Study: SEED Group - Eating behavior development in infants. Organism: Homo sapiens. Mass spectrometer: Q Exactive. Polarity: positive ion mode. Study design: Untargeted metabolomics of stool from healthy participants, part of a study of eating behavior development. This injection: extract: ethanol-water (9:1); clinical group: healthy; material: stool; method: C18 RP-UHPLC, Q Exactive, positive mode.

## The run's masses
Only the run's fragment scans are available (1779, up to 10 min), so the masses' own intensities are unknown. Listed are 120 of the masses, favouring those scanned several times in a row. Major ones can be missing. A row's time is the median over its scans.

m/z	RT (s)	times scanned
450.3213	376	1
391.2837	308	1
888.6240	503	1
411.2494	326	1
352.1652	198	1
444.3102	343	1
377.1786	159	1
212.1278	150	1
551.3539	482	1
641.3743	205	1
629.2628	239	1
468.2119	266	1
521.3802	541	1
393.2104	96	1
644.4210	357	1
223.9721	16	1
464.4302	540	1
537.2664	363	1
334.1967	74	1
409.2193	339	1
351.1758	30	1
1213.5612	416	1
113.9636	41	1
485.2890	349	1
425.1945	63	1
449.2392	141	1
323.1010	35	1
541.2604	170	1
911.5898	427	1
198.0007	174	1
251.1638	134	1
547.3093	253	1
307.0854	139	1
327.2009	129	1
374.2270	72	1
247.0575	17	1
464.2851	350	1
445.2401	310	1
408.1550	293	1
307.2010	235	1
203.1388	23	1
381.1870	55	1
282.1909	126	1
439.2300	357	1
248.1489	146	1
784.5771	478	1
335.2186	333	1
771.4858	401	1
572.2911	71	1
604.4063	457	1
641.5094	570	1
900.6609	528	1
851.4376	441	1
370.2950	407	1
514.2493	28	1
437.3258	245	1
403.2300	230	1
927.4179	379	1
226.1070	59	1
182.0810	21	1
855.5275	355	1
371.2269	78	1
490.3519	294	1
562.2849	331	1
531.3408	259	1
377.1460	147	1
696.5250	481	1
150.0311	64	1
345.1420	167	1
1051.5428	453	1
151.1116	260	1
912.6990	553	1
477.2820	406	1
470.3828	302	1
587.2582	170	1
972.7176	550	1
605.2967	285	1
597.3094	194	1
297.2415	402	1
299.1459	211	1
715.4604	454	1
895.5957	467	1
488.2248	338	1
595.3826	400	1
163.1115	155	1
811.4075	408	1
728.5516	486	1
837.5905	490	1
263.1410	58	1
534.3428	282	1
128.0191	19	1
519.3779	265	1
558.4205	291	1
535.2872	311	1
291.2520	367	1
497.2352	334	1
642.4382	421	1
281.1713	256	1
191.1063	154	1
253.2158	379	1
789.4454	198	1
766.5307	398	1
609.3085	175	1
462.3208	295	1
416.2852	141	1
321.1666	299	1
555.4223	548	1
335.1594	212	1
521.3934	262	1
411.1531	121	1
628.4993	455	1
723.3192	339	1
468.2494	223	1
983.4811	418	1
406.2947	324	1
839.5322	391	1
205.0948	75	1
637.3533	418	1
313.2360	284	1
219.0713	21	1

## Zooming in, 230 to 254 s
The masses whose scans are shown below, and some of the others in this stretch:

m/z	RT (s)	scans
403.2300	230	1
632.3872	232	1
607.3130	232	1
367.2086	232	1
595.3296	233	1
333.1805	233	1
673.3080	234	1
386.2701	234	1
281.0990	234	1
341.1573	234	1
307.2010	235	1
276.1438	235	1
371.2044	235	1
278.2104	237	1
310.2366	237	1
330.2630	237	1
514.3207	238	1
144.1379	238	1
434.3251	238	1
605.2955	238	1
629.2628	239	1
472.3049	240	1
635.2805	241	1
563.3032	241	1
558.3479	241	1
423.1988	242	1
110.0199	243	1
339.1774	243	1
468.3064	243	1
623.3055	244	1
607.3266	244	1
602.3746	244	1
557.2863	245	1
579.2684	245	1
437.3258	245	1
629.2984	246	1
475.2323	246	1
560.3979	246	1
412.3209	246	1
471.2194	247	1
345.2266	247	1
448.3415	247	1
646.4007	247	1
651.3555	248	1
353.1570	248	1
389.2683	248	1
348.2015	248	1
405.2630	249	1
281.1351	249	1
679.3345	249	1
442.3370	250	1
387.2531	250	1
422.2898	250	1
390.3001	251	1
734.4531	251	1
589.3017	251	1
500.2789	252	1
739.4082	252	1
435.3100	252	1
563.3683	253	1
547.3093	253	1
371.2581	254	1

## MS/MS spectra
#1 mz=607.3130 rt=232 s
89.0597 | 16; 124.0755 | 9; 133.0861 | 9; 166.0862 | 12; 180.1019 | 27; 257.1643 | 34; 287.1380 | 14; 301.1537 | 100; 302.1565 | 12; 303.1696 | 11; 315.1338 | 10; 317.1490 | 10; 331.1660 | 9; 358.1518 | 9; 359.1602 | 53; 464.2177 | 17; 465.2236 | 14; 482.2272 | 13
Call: Ion C33H43N4O7+, likely [M+H]+ of C33H42N4O7; structure open. (p = 0.93).
Peak assignments: 124.0755 C7H10NO+ | 166.0862 C9H12NO2+ | 180.1019 C10H14NO2+ | 257.1643 C16H21N2O+ | 287.1380 C16H19N2O3+ | 301.1537 C17H21N2O3+ | 303.1696 C17H23N2O3+ | 315.1338 C17H19N2O4+ | 317.1490 C17H21N2O4+ | 331.1660 C18H23N2O4+ | 359.1602 C19H23N2O5+ | 464.2177 C26H30N3O5+ | 465.2236 C26H31N3O5+• | 482.2272 C26H32N3O6+

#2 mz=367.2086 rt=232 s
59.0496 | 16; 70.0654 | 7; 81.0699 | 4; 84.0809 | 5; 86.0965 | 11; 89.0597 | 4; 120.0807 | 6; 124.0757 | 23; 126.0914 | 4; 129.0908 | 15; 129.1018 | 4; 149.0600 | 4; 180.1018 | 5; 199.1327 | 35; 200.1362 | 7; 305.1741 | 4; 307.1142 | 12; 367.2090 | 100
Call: Small ions: 126.0914 C7H12NO+, 120.0807 C8H10N+, 89.0597 C4H9O2+, 86.0965 C5H12N+, 84.0809 C5H10N+, 81.0699 C6H9+, 70.0654 C4H8N+, 59.0496 C3H7O+. Often a marker: 120.0807 (phenylalanine immonium), 86.0965 (leucine or isoleucine immonium), 84.0809 (lysine or pipecolate immonium); isomers are possible. Formula: undetermined. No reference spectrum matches.

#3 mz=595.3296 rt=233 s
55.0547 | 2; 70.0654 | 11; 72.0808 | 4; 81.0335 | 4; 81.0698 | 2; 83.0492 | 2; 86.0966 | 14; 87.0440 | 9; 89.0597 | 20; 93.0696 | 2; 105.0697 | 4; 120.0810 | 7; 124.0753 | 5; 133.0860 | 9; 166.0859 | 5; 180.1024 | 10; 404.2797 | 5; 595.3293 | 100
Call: Small ions: 120.0810 C8H10N+, 105.0697 C8H9+, 93.0696 C7H9+, 89.0597 C4H9O2+, 87.0440 C4H7O2+, 86.0966 C5H12N+, 81.0698 C6H9+, 81.0335 C5H5O+, 72.0808 C4H10N+, 70.0654 C4H8N+, 55.0547 C4H7+. Often a marker: 120.0810 (phenylalanine immonium), 89.0597 (polyethylene glycol unit), 86.0966 (leucine or isoleucine immonium); isomers are possible. Formula: undetermined. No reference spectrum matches.

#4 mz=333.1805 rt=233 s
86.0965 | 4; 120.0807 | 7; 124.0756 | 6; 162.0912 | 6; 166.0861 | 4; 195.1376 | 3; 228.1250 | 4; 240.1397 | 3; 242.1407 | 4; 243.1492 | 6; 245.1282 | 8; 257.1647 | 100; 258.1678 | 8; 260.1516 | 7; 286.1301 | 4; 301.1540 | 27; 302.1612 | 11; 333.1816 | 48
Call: Ion C18H25N2O4+, likely [M+H]+ of C18H24N2O4; structure open. (p = 0.96).
Peak assignments: 120.0807 C8H10N+ | 124.0756 C7H10NO+ | 162.0912 C10H12NO+ | 243.1492 C15H19N2O+ (loss of C3H6O3) | 245.1282 C14H17N2O2+ (loss of C4H8O2) | 257.1647 C16H21N2O+ (loss of C2H4O3) | 301.1540 C17H21N2O3+ (loss of CH4O) | 302.1612 C17H22N2O3+• | 333.1816 C18H25N2O4+ (precursor)

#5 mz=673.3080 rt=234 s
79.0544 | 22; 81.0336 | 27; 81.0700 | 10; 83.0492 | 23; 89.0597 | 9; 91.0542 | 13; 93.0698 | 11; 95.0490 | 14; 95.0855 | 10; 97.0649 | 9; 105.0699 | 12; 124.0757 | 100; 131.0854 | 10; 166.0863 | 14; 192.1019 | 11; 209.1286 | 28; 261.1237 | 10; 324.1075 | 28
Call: Small ions: 131.0854 C10H11+, 105.0699 C8H9+, 97.0649 C6H9O+, 95.0855 C7H11+, 93.0698 C7H9+, 91.0542 C7H7+, 89.0597 C4H9O2+, 83.0492 C5H7O+, 81.0700 C6H9+, 81.0336 C5H5O+, 79.0544 C6H7+. Formula: undetermined. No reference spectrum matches.

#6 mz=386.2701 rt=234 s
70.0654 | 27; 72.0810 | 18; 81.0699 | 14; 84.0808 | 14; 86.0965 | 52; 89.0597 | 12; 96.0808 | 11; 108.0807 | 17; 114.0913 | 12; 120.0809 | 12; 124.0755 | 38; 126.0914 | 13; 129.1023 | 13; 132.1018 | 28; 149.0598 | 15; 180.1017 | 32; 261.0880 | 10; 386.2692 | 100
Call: Ion formula probably C24H36NO3+. This scan alone may not settle the call. (p = 0.76).
Peak assignments: 70.0654 C4H8N+ | 72.0810 C4H10N+ | 81.0699 C6H9+ | 84.0808 C5H10N+ | 86.0965 C5H12N+ | 96.0808 C6H10N+ | 108.0807 C7H10N+ | 114.0913 C6H12NO+ | 120.0809 C8H10N+ | 124.0755 C7H10NO+ | 126.0914 C7H12NO+ | 132.1018 C6H14NO2+ | 149.0598 C9H9O2+ | 180.1017 C10H14NO2+ | 386.2692 C24H36NO3+ (precursor)

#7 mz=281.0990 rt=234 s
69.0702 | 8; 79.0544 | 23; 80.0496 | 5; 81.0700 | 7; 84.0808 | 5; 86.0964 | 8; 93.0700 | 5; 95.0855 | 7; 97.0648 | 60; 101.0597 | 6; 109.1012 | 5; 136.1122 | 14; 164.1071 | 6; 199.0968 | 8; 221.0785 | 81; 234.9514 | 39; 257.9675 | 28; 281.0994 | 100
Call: Ion C12H18NaO6+, likely [M+Na]+ of C12H18O6; structure open. (p = 0.77).
Candidates for C12H18O6 [M+Na]+, with the chance of each: (2,3-diacetyloxycyclohexyl) acetate, CC(=O)OC1CCCC(OC(C)=O)C1OC(C)=O: 0.06 | [(2R,3S)-2,3-diacetyloxyhex-5-enyl] acetate, C=CCC(OC(C)=O)C(COC(C)=O)OC(C)=O: 0.04 | other: 0.90
Peak assignments: 69.0702 C5H9+ | 79.0544 C6H7+ | 81.0700 C6H9+ | 93.0700 C7H9+ | 95.0855 C7H11+ | 97.0648 C6H9O+ | 101.0597 C5H9O2+ | 109.1012 C8H13+ | 199.0968 C10H15O4+ (loss of C2H3NaO2) | 221.0785 C10H14NaO4+ (loss of C2H4O2) | 281.0994 C12H18NaO6+ (precursor)

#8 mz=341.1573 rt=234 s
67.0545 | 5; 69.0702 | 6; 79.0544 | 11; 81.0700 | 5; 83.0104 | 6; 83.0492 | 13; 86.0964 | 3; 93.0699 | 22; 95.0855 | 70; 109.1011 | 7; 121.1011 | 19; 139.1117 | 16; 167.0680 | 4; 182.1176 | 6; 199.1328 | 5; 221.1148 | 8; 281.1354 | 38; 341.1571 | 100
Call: Ion C15H26NaO7+, likely [M+Na]+ of C15H26O7; structure open. (p = 0.99).
Peak assignments: 67.0545 C5H7+ | 69.0702 C5H9+ | 79.0544 C6H7+ | 81.0700 C6H9+ | 83.0104 C2H4NaO2+ | 83.0492 C5H7O+ | 93.0699 C7H9+ | 95.0855 C7H11+ | 109.1011 C8H13+ | 121.1011 C9H13+ | 139.1117 C9H15O+ | 167.0680 C7H12NaO3+ | 199.1328 C11H19O3+ | 221.1148 C11H18NaO3+ | 281.1354 C13H22NaO5+ (loss of C2H4O2) | 341.1571 C15H26NaO7+ (precursor)

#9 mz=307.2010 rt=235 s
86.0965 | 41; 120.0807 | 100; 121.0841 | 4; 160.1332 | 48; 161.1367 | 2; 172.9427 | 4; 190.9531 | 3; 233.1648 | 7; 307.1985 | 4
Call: Ion C17H27N2O3+, likely [M+H]+ of C17H26N2O3; structure open. (p = 0.98).
Candidates for C17H26N2O3 [M+H]+, with the chance of each: CCOC(=O)C(CC(C)C)NC(=O)C(N)Cc1ccccc1 (in silico): 0.20 | other: 0.80
Peak assignments: 86.0965 C5H12N+ | 120.0807 C8H10N+ | 160.1332 C8H18NO2+ | 233.1648 C14H21N2O+ (loss of C3H6O2) | 307.1985 C17H27N2O3+ (precursor)

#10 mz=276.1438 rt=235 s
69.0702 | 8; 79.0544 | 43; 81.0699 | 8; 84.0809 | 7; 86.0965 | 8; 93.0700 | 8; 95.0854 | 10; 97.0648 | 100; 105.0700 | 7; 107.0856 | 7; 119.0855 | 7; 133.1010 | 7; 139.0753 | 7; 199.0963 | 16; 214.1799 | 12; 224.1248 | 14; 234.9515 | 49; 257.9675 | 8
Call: Comes out with scan 7, and together they fit one molecule, C12H18O6, as [M+Na]+ there and [M+NH4]+ here. The ion is then C12H22NO6+.
Candidates for C12H18O6 [M+NH4]+, with the chance of each: (3,4-diacetyloxycyclohexyl) acetate, CC(=O)OC1CCC(OC(C)=O)C(OC(C)=O)C1: 0.06 | (2,3-diacetyloxycyclohexyl) acetate, CC(=O)OC1CCCC(OC(C)=O)C1OC(C)=O: 0.05 | [(2R,3S)-2,3-diacetyloxyhex-5-enyl] acetate, C=CCC(OC(C)=O)C(COC(C)=O)OC(C)=O: 0.04 | 2,2-bis(acetyloxymethyl)but-3-enyl acetate, C=CC(COC(C)=O)(COC(C)=O)COC(C)=O: 0.03 | 2,3-bis(acetyloxymethyl)but-3-enyl acetate, C=C(COC(C)=O)C(COC(C)=O)COC(C)=O: 0.03 | other: 0.79
Peak assignments: 69.0702 C5H9+ | 79.0544 C6H7+ | 81.0699 C6H9+ | 93.0700 C7H9+ | 95.0854 C7H11+ | 97.0648 C6H9O+ | 105.0700 C8H9+ | 107.0856 C8H11+ | 119.0855 C9H11+ | 139.0753 C8H11O2+ | 199.0963 C10H15O4+ (loss of C2H7NO2)

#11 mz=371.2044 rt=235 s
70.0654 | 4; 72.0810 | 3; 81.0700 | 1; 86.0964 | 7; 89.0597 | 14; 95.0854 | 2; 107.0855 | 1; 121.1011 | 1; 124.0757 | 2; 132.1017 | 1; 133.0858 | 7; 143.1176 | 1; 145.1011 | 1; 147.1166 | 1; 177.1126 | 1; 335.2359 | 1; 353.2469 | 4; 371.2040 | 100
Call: Small ions: 147.1166 C11H15+, 145.1011 C11H13+, 121.1011 C9H13+, 107.0855 C8H11+, 95.0854 C7H11+, 89.0597 C4H9O2+, 86.0964 C5H12N+, 81.0700 C6H9+, 72.0810 C4H10N+, 70.0654 C4H8N+. Often a marker: 89.0597 (polyethylene glycol unit), 86.0964 (leucine or isoleucine immonium), 70.0654 (proline immonium); isomers are possible. Formula: undetermined. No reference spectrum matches.

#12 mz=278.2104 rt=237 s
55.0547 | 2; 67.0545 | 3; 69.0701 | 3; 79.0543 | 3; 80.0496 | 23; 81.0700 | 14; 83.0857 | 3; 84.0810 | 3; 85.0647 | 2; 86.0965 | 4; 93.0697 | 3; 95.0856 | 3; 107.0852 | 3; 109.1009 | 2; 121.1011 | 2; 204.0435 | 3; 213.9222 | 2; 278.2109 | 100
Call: Composition C17H28NO2+; not identified further. (p = 0.93).
Peak assignments: 55.0547 C4H7+ | 67.0545 C5H7+ | 69.0701 C5H9+ | 79.0543 C6H7+ | 80.0496 C5H6N+ | 81.0700 C6H9+ | 83.0857 C6H11+ | 84.0810 C5H10N+ | 85.0647 C5H9O+ | 86.0965 C5H12N+ | 93.0697 C7H9+ | 95.0856 C7H11+ | 107.0852 C8H11+ | 109.1009 C8H13+ | 121.1011 C9H13+ | 278.2109 C17H28NO2+ (precursor)

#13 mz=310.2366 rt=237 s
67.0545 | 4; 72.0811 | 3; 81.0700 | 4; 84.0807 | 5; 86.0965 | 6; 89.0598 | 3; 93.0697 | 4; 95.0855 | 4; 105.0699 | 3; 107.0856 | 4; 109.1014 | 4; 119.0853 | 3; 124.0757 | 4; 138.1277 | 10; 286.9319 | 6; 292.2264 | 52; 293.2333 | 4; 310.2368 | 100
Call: Ion formula probably C18H32NO3+. Another ion of the same compound would help confirm this. (p = 0.84).
Peak assignments: 67.0545 C5H7+ | 72.0811 C4H10N+ | 81.0700 C6H9+ | 84.0807 C5H10N+ | 86.0965 C5H12N+ | 93.0697 C7H9+ | 95.0855 C7H11+ | 105.0699 C8H9+ | 107.0856 C8H11+ | 109.1014 C8H13+ | 119.0853 C9H11+ | 124.0757 C7H10NO+ | 138.1277 C9H16N+ | 292.2264 C18H30NO2+ (loss of H2O) | 310.2368 C18H32NO3+ (precursor)

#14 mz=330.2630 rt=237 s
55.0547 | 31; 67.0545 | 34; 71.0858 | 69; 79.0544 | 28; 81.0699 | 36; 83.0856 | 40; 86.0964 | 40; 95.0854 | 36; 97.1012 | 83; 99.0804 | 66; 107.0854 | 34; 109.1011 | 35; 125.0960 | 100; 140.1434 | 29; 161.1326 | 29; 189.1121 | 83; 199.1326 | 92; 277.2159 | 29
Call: Composition C18H36NO4+; not identified further. (p = 1.00).
Peak assignments: 55.0547 C4H7+ | 67.0545 C5H7+ | 71.0858 C5H11+ | 79.0544 C6H7+ | 81.0699 C6H9+ | 83.0856 C6H11+ | 86.0964 C5H12N+ | 95.0854 C7H11+ | 97.1012 C7H13+ | 99.0804 C6H11O+ | 107.0854 C8H11+ | 109.1011 C8H13+ | 125.0960 C8H13O+ | 140.1434 C9H18N+ | 161.1326 C12H17+ | 189.1121 C9H17O4+ | 199.1326 C11H19O3+ | 277.2159 C18H29O2+ (loss of 2 H2O + NH3)

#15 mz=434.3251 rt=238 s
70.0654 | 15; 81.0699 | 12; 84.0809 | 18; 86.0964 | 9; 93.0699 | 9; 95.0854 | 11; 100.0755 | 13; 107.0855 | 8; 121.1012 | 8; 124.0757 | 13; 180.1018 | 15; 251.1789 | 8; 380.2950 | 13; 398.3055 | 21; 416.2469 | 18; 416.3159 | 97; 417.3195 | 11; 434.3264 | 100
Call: Composition C26H44NO4+; not identified further. (p = 1.00).
Peak assignments: 70.0654 C4H8N+ | 81.0699 C6H9+ | 84.0809 C5H10N+ | 86.0964 C5H12N+ | 93.0699 C7H9+ | 95.0854 C7H11+ | 100.0755 C5H10NO+ | 107.0855 C8H11+ | 121.1012 C9H13+ | 124.0757 C7H10NO+ | 180.1018 C10H14NO2+ | 380.2950 C26H38NO+ (loss of 3 H2O) | 398.3055 C26H40NO2+ (loss of 2 H2O) | 416.3159 C26H42NO3+ (loss of H2O) | 434.3264 C26H44NO4+ (precursor)

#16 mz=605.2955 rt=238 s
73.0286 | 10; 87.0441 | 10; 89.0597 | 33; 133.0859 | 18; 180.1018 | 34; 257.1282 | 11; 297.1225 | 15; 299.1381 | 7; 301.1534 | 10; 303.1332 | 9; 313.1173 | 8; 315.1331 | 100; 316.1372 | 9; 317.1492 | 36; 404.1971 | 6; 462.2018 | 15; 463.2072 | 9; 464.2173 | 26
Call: Ion C33H41N4O7+, likely [M+H]+ of C33H40N4O7; structure open. (p = 0.90). Likely class: Tetrapyrroles and derivatives.
Peak assignments: 73.0286 C3H5O2+ | 87.0441 C4H7O2+ | 180.1018 C10H14NO2+ | 257.1282 C15H17N2O2+ | 297.1225 C17H17N2O3+ | 299.1381 C17H19N2O3+ | 301.1534 C17H21N2O3+ | 303.1332 C16H19N2O4+ | 313.1173 C17H17N2O4+ | 315.1331 C17H19N2O4+ | 317.1492 C17H21N2O4+ | 404.1971 C24H26N3O3+ | 462.2018 C26H28N3O5+ | 464.2173 C26H30N3O5+

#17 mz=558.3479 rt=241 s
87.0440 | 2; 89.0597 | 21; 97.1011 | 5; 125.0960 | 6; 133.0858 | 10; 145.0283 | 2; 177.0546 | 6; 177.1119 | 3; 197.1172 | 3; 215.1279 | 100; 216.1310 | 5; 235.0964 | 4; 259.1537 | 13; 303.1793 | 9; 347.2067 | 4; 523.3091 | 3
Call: Ion C25H52NO12+, likely [M+NH4]+ of C25H48O12; structure open. (p = 0.98).
Candidates for C25H48O12 [M+NH4]+, with the chance of each: O=C(O)CCCCCCCC(=O)OCCOCCOCCOCCOCCOCCOCCOCCO (in silico): 0.13 | O=C(CCCCCCCC(=O)OCCOCCOCCOCCO)OCCOCCOCCOCCO (in silico): 0.09 | other: 0.78
Peak assignments: 89.0597 C4H9O2+ | 97.1011 C7H13+ | 125.0960 C8H13O+ | 177.0546 C10H9O3+ | 215.1279 C11H19O4+ | 259.1537 C13H23O5+ | 303.1793 C15H27O6+

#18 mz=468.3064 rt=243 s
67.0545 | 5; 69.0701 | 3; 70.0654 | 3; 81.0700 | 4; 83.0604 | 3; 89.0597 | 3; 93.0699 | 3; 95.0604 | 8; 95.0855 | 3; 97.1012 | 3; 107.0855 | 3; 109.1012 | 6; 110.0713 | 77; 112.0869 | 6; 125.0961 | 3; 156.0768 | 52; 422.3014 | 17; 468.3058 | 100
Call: Ion C24H42N3O6+, likely [M+H]+ of C24H41N3O6; structure open. (p = 0.94).
Peak assignments: 67.0545 C5H7+ | 69.0701 C5H9+ | 81.0700 C6H9+ | 93.0699 C7H9+ | 95.0604 C5H7N2+ | 97.1012 C7H13+ | 109.1012 C8H13+ | 110.0713 C5H8N3+ | 112.0869 C5H10N3+ | 125.0961 C8H13O+ | 156.0768 C6H10N3O2+ | 422.3014 C23H40N3O4+ (loss of CH2O2) | 468.3058 C24H42N3O6+ (precursor)

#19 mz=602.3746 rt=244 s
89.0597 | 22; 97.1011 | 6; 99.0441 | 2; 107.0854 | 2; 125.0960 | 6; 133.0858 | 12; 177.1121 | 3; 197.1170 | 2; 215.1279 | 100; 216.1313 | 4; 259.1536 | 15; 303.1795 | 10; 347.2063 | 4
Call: Ion C27H56NO13+, likely [M+NH4]+ of C27H52O13; structure open. (p = 0.98).
Candidates for C27H52O13 [M+NH4]+, with the chance of each: O=C(O)CCCCCCCC(=O)OCCOCCOCCOCCOCCOCCOCCOCCOCCO (in silico): 0.15 | O=C(CCCCCCCC(=O)OCCOCCOCCOCCOCCO)OCCOCCOCCOCCO (in silico): 0.07 | other: 0.78
Peak assignments: 89.0597 C4H9O2+ | 97.1011 C7H13+ | 125.0960 C8H13O+ | 215.1279 C11H19O4+ | 259.1536 C13H23O5+ | 303.1795 C15H27O6+

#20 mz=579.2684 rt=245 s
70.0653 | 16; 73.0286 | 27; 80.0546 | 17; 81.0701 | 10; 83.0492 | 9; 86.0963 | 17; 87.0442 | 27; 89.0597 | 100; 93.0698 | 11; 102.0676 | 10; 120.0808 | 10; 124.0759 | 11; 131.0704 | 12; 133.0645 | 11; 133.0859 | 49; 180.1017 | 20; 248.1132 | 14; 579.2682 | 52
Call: Ion C30H40N2NaO8+, likely [M+Na]+ of C30H40N2O8; structure open. Another ion of the same compound would help confirm this. (p = 0.85).
Peak assignments: 70.0653 C4H8N+ | 73.0286 C3H5O2+ | 81.0701 C6H9+ | 83.0492 C5H7O+ | 86.0963 C5H12N+ | 87.0442 C4H7O2+ | 93.0698 C7H9+ | 120.0808 C8H10N+ | 124.0759 C7H10NO+ | 131.0704 C6H11O3+ | 133.0645 C9H9O+ | 180.1017 C10H14NO2+ | 248.1132 C10H18NO6+ | 579.2682 C30H40N2NaO8+ (precursor)

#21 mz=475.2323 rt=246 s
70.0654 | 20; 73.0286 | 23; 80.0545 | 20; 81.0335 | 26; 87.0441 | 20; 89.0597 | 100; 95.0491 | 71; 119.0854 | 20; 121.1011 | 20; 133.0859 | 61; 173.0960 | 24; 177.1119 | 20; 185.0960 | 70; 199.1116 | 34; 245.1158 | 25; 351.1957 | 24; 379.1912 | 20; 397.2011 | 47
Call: Small ions: 121.1011 C9H13+, 119.0854 C9H11+, 89.0597 C4H9O2+, 87.0441 C4H7O2+, 81.0335 C5H5O+, 73.0286 C3H5O2+, 70.0654 C4H8N+. Often a marker: 89.0597 (polyethylene glycol unit), 70.0654 (proline immonium); isomers are possible. Formula: undetermined. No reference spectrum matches.

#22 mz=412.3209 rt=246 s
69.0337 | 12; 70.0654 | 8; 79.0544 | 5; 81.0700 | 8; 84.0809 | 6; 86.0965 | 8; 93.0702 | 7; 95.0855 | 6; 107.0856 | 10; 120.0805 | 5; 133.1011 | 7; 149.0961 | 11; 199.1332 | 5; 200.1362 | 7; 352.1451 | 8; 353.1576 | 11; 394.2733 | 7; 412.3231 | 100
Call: Ion formula probably C27H42NO2+. (p = 0.68).
Peak assignments: 69.0337 C4H5O+ | 70.0654 C4H8N+ | 79.0544 C6H7+ | 81.0700 C6H9+ | 84.0809 C5H10N+ | 86.0965 C5H12N+ | 93.0702 C7H9+ | 95.0855 C7H11+ | 107.0856 C8H11+ | 120.0805 C8H10N+ | 149.0961 C10H13O+ | 412.3231 C27H42NO2+ (precursor)

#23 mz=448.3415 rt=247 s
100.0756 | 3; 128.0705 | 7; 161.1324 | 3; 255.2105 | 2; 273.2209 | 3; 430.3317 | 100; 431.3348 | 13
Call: Composition C27H46NO4+; not identified further. (p = 1.00). Likely class: Steroids and steroid derivatives.
Peak assignments: 128.0705 C6H10NO2+ | 430.3317 C27H44NO3+ (loss of H2O)

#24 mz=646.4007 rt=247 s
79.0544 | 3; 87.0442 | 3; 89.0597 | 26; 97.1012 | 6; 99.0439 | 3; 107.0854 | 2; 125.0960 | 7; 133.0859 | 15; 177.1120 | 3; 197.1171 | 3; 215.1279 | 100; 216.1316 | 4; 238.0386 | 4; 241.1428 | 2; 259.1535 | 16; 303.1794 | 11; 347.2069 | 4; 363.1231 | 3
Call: Ion C29H60NO14+, likely [M+NH4]+ of C29H56O14; structure open. (p = 0.97).
Candidates for C29H56O14 [M+NH4]+, with the chance of each: O=C(O)CCCCCCCC(=O)OCCOCCOCCOCCOCCOCCOCCOCCOCCOCCO (in silico): 0.16 | other: 0.84
Peak assignments: 89.0597 C4H9O2+ | 97.1012 C7H13+ | 125.0960 C8H13O+ | 215.1279 C11H19O4+ | 259.1535 C13H23O5+ | 303.1794 C15H27O6+ | 347.2069 C17H31O7+

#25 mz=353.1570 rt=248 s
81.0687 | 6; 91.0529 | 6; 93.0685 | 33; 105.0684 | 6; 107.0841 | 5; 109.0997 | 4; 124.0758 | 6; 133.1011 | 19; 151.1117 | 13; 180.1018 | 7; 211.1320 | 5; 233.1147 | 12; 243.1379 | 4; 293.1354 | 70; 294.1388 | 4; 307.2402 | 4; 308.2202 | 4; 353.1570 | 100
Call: Ion C16H26NaO7+, likely [M+Na]+ of C16H26O7; structure open. Another ion of the same compound would help confirm this. (p = 0.93).
Peak assignments: 151.1117 C10H15O+ | 211.1320 C12H19O3+ | 233.1147 C12H18NaO3+ | 293.1354 C14H22NaO5+ (loss of C2H4O2) | 353.1570 C16H26NaO7+ (precursor)

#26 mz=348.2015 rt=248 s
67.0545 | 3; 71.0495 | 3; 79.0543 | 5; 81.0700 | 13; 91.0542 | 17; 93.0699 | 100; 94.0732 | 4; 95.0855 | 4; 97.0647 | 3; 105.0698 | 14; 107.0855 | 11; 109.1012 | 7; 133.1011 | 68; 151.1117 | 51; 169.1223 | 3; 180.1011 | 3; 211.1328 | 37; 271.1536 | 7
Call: Appears at about the same time as scan 25, and the two masses fit one molecule, C16H26O7, as [M+Na]+ there and [M+NH4]+ here. That would make the ion C16H30NO7+.
Peak assignments: 79.0543 C6H7+ | 81.0700 C6H9+ | 91.0542 C7H7+ | 93.0699 C7H9+ | 105.0698 C8H9+ | 107.0855 C8H11+ | 109.1012 C8H13+ | 151.1117 C10H15O+ | 211.1328 C12H19O3+ | 271.1536 C14H23O5+ (loss of C2H7NO2)

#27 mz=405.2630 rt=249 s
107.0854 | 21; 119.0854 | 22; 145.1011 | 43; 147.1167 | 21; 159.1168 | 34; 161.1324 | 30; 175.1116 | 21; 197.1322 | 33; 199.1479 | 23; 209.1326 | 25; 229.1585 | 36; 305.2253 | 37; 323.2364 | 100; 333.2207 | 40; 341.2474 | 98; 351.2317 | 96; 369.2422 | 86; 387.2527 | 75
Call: Level 3: C24H36O5 | [M+H]+ | 3a-7,12-diketo-cholanic-acid or isomer | CC(CCC(=O)O)C1CCC2C3C(=O)CC4CC(O)CCC4(C)C3CC(=O)C12C. Belongs to Lipids and lipid-like molecules / Steroids and steroid derivatives.
Peak assignments: 107.0854 C8H11+ | 119.0854 C9H11+ | 145.1011 C11H13+ | 147.1167 C11H15+ | 159.1168 C12H15+ | 161.1324 C12H17+ | 197.1322 C15H17+ | 199.1479 C15H19+ | 209.1326 C16H17+ | 229.1585 C16H21O+ | 305.2253 C23H29+ | 323.2364 C23H31O+ | 341.2474 C23H33O2+ (loss of CH2O2 + H2O) | 351.2317 C24H31O2+ (loss of 3 H2O) | 369.2422 C24H33O3+ (loss of 2 H2O) | 387.2527 C24H35O4+ (loss of H2O)

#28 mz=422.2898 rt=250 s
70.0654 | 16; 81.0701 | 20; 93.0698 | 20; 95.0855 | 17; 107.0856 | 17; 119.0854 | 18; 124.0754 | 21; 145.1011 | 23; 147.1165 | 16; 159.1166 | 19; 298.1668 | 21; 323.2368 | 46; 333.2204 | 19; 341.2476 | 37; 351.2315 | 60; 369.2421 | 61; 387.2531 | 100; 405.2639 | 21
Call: Elutes with scan 27, and the two masses fit one molecule, C24H36O5, as [M+H]+ there and [M+NH4]+ here. The ion is then C24H40NO5+.
Peak assignments: 81.0701 C6H9+ | 93.0698 C7H9+ | 95.0855 C7H11+ | 107.0856 C8H11+ | 119.0854 C9H11+ | 145.1011 C11H13+ | 147.1165 C11H15+ | 159.1166 C12H15+ | 323.2368 C23H31O+ | 333.2204 C24H29O+ | 341.2476 C23H33O2+ | 351.2315 C24H31O2+ | 369.2421 C24H33O3+ (loss of 2 H2O + NH3) | 387.2531 C24H35O4+ (loss of H2O + NH3) | 405.2639 C24H37O5+ (loss of NH3)

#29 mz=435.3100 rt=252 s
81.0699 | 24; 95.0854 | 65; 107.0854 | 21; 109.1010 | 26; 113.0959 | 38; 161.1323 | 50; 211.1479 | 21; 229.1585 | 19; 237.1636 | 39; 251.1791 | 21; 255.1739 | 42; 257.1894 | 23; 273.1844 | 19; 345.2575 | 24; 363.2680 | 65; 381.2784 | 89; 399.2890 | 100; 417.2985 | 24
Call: Composition C26H43O5+; not identified further. (p = 0.95). Likely class: Steroids and steroid derivatives.
Peak assignments: 81.0699 C6H9+ | 95.0854 C7H11+ | 107.0854 C8H11+ | 109.1010 C8H13+ | 113.0959 C7H13O+ | 161.1323 C12H17+ | 211.1479 C16H19+ | 229.1585 C16H21O+ | 237.1636 C18H21+ | 257.1894 C18H25O+ | 273.1844 C18H25O2+ | 345.2575 C26H33+ | 363.2680 C26H35O+ | 381.2784 C26H37O2+ (loss of 3 H2O) | 399.2890 C26H39O3+ (loss of 2 H2O) | 417.2985 C26H41O4+ (loss of H2O)

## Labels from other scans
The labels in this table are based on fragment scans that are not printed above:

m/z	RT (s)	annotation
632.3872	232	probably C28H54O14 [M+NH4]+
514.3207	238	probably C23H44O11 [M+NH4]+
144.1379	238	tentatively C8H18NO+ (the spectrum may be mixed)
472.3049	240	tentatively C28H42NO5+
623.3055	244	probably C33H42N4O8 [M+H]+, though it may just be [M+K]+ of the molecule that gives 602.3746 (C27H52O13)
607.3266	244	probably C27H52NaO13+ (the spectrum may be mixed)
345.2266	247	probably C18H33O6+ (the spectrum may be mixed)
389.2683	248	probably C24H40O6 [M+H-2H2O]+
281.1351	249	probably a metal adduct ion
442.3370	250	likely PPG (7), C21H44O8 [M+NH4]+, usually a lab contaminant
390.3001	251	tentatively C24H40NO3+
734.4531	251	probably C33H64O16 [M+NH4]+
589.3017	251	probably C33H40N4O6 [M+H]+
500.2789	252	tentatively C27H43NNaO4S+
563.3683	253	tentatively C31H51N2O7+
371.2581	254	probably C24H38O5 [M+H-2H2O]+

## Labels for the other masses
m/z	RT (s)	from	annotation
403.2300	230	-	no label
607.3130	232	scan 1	probably C33H42N4O7 [M+H]+
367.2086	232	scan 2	no label
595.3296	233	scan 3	no label
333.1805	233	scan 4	probably C18H24N2O4 [M+H]+
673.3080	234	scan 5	no label
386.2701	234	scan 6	tentatively C24H36NO3+
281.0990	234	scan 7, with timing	probably [M+Na]+ of the molecule that gives 276.1438 (C12H18O6)
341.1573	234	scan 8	probably C15H26O7 [M+Na]+
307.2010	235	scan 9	probably C17H26N2O3 [M+H]+
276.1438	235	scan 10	probably C12H18O6 [M+NH4]+
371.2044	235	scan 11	no label
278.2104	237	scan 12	C17H28NO2+
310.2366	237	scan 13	tentatively C18H32NO3+
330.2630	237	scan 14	C18H36NO4+
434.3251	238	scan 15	C26H44NO4+
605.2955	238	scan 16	probably C33H40N4O7 [M+H]+
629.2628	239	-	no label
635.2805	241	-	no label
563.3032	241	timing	probably [M+Na]+ of the molecule that gives 558.3479 (C25H48O12)
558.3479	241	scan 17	probably C25H48O12 [M+NH4]+
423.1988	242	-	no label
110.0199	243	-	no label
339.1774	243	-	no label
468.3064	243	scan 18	probably C24H41N3O6 [M+H]+
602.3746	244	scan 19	probably C27H52O13 [M+NH4]+
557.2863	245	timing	probably [M+H]+ of the molecule that gives 579.2684 (C30H40N2O8)
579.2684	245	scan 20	probably C30H40N2O8 [M+Na]+
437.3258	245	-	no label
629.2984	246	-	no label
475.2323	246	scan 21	no label
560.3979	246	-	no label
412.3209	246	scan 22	tentatively C27H42NO2+
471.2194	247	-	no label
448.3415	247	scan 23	C27H46NO4+
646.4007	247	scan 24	probably C29H56O14 [M+NH4]+
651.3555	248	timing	probably [M+Na]+ of the molecule that gives 646.4007 (C29H56O14)
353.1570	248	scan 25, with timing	probably [M+Na]+ of the molecule that gives 348.2015 (C16H26O7)
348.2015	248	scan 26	probably C16H26O7 [M+NH4]+
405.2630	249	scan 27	tentatively 3a-7,12-diketo-cholanic-acid or an isomer, C24H36O5 [M+H]+
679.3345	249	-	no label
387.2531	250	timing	probably [M+H-H2O]+ of the molecule that gives 405.2630 (tentatively 3a-7,12-diketo-cholanic-acid or an isomer)
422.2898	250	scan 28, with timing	probably [M+NH4]+ of the molecule that gives 405.2630 (tentatively 3a-7,12-diketo-cholanic-acid or an isomer)
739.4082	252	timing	probably [M+Na]+ of the molecule that gives 734.4531 (C33H64O16)
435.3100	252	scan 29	C26H43O5+
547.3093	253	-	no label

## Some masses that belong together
- At 235 s, 2 masses probably come from one molecule, C12H18O6: 276.1438 [M+NH4]+ and 281.0990 [M+Na]+.
- At 241 s, 2 masses probably come from one molecule, C25H48O12: 558.3479 [M+NH4]+ and 563.3032 [M+Na]+.
- At 245 s, 2 masses probably come from one molecule, C30H40N2O8: 579.2684 [M+Na]+ and 557.2863 [M+H]+.
- At 247 s, 2 masses probably come from one molecule, C29H56O14: 646.4007 [M+NH4]+ and 651.3555 [M+Na]+.
- At 248 s, 2 masses probably come from one molecule, C16H26O7: 348.2015 [M+NH4]+ and 353.1570 [M+Na]+.
- At 249 s, 3 masses probably come from one molecule, tentatively 3a-7,12-diketo-cholanic-acid or an isomer (C24H36O5): 405.2630 [M+H]+, 422.2898 [M+NH4]+ and 387.2531 [M+H-H2O]+.
- At 251 s, 2 masses probably come from one molecule, C33H64O16: 734.4531 [M+NH4]+ and 739.4082 [M+Na]+.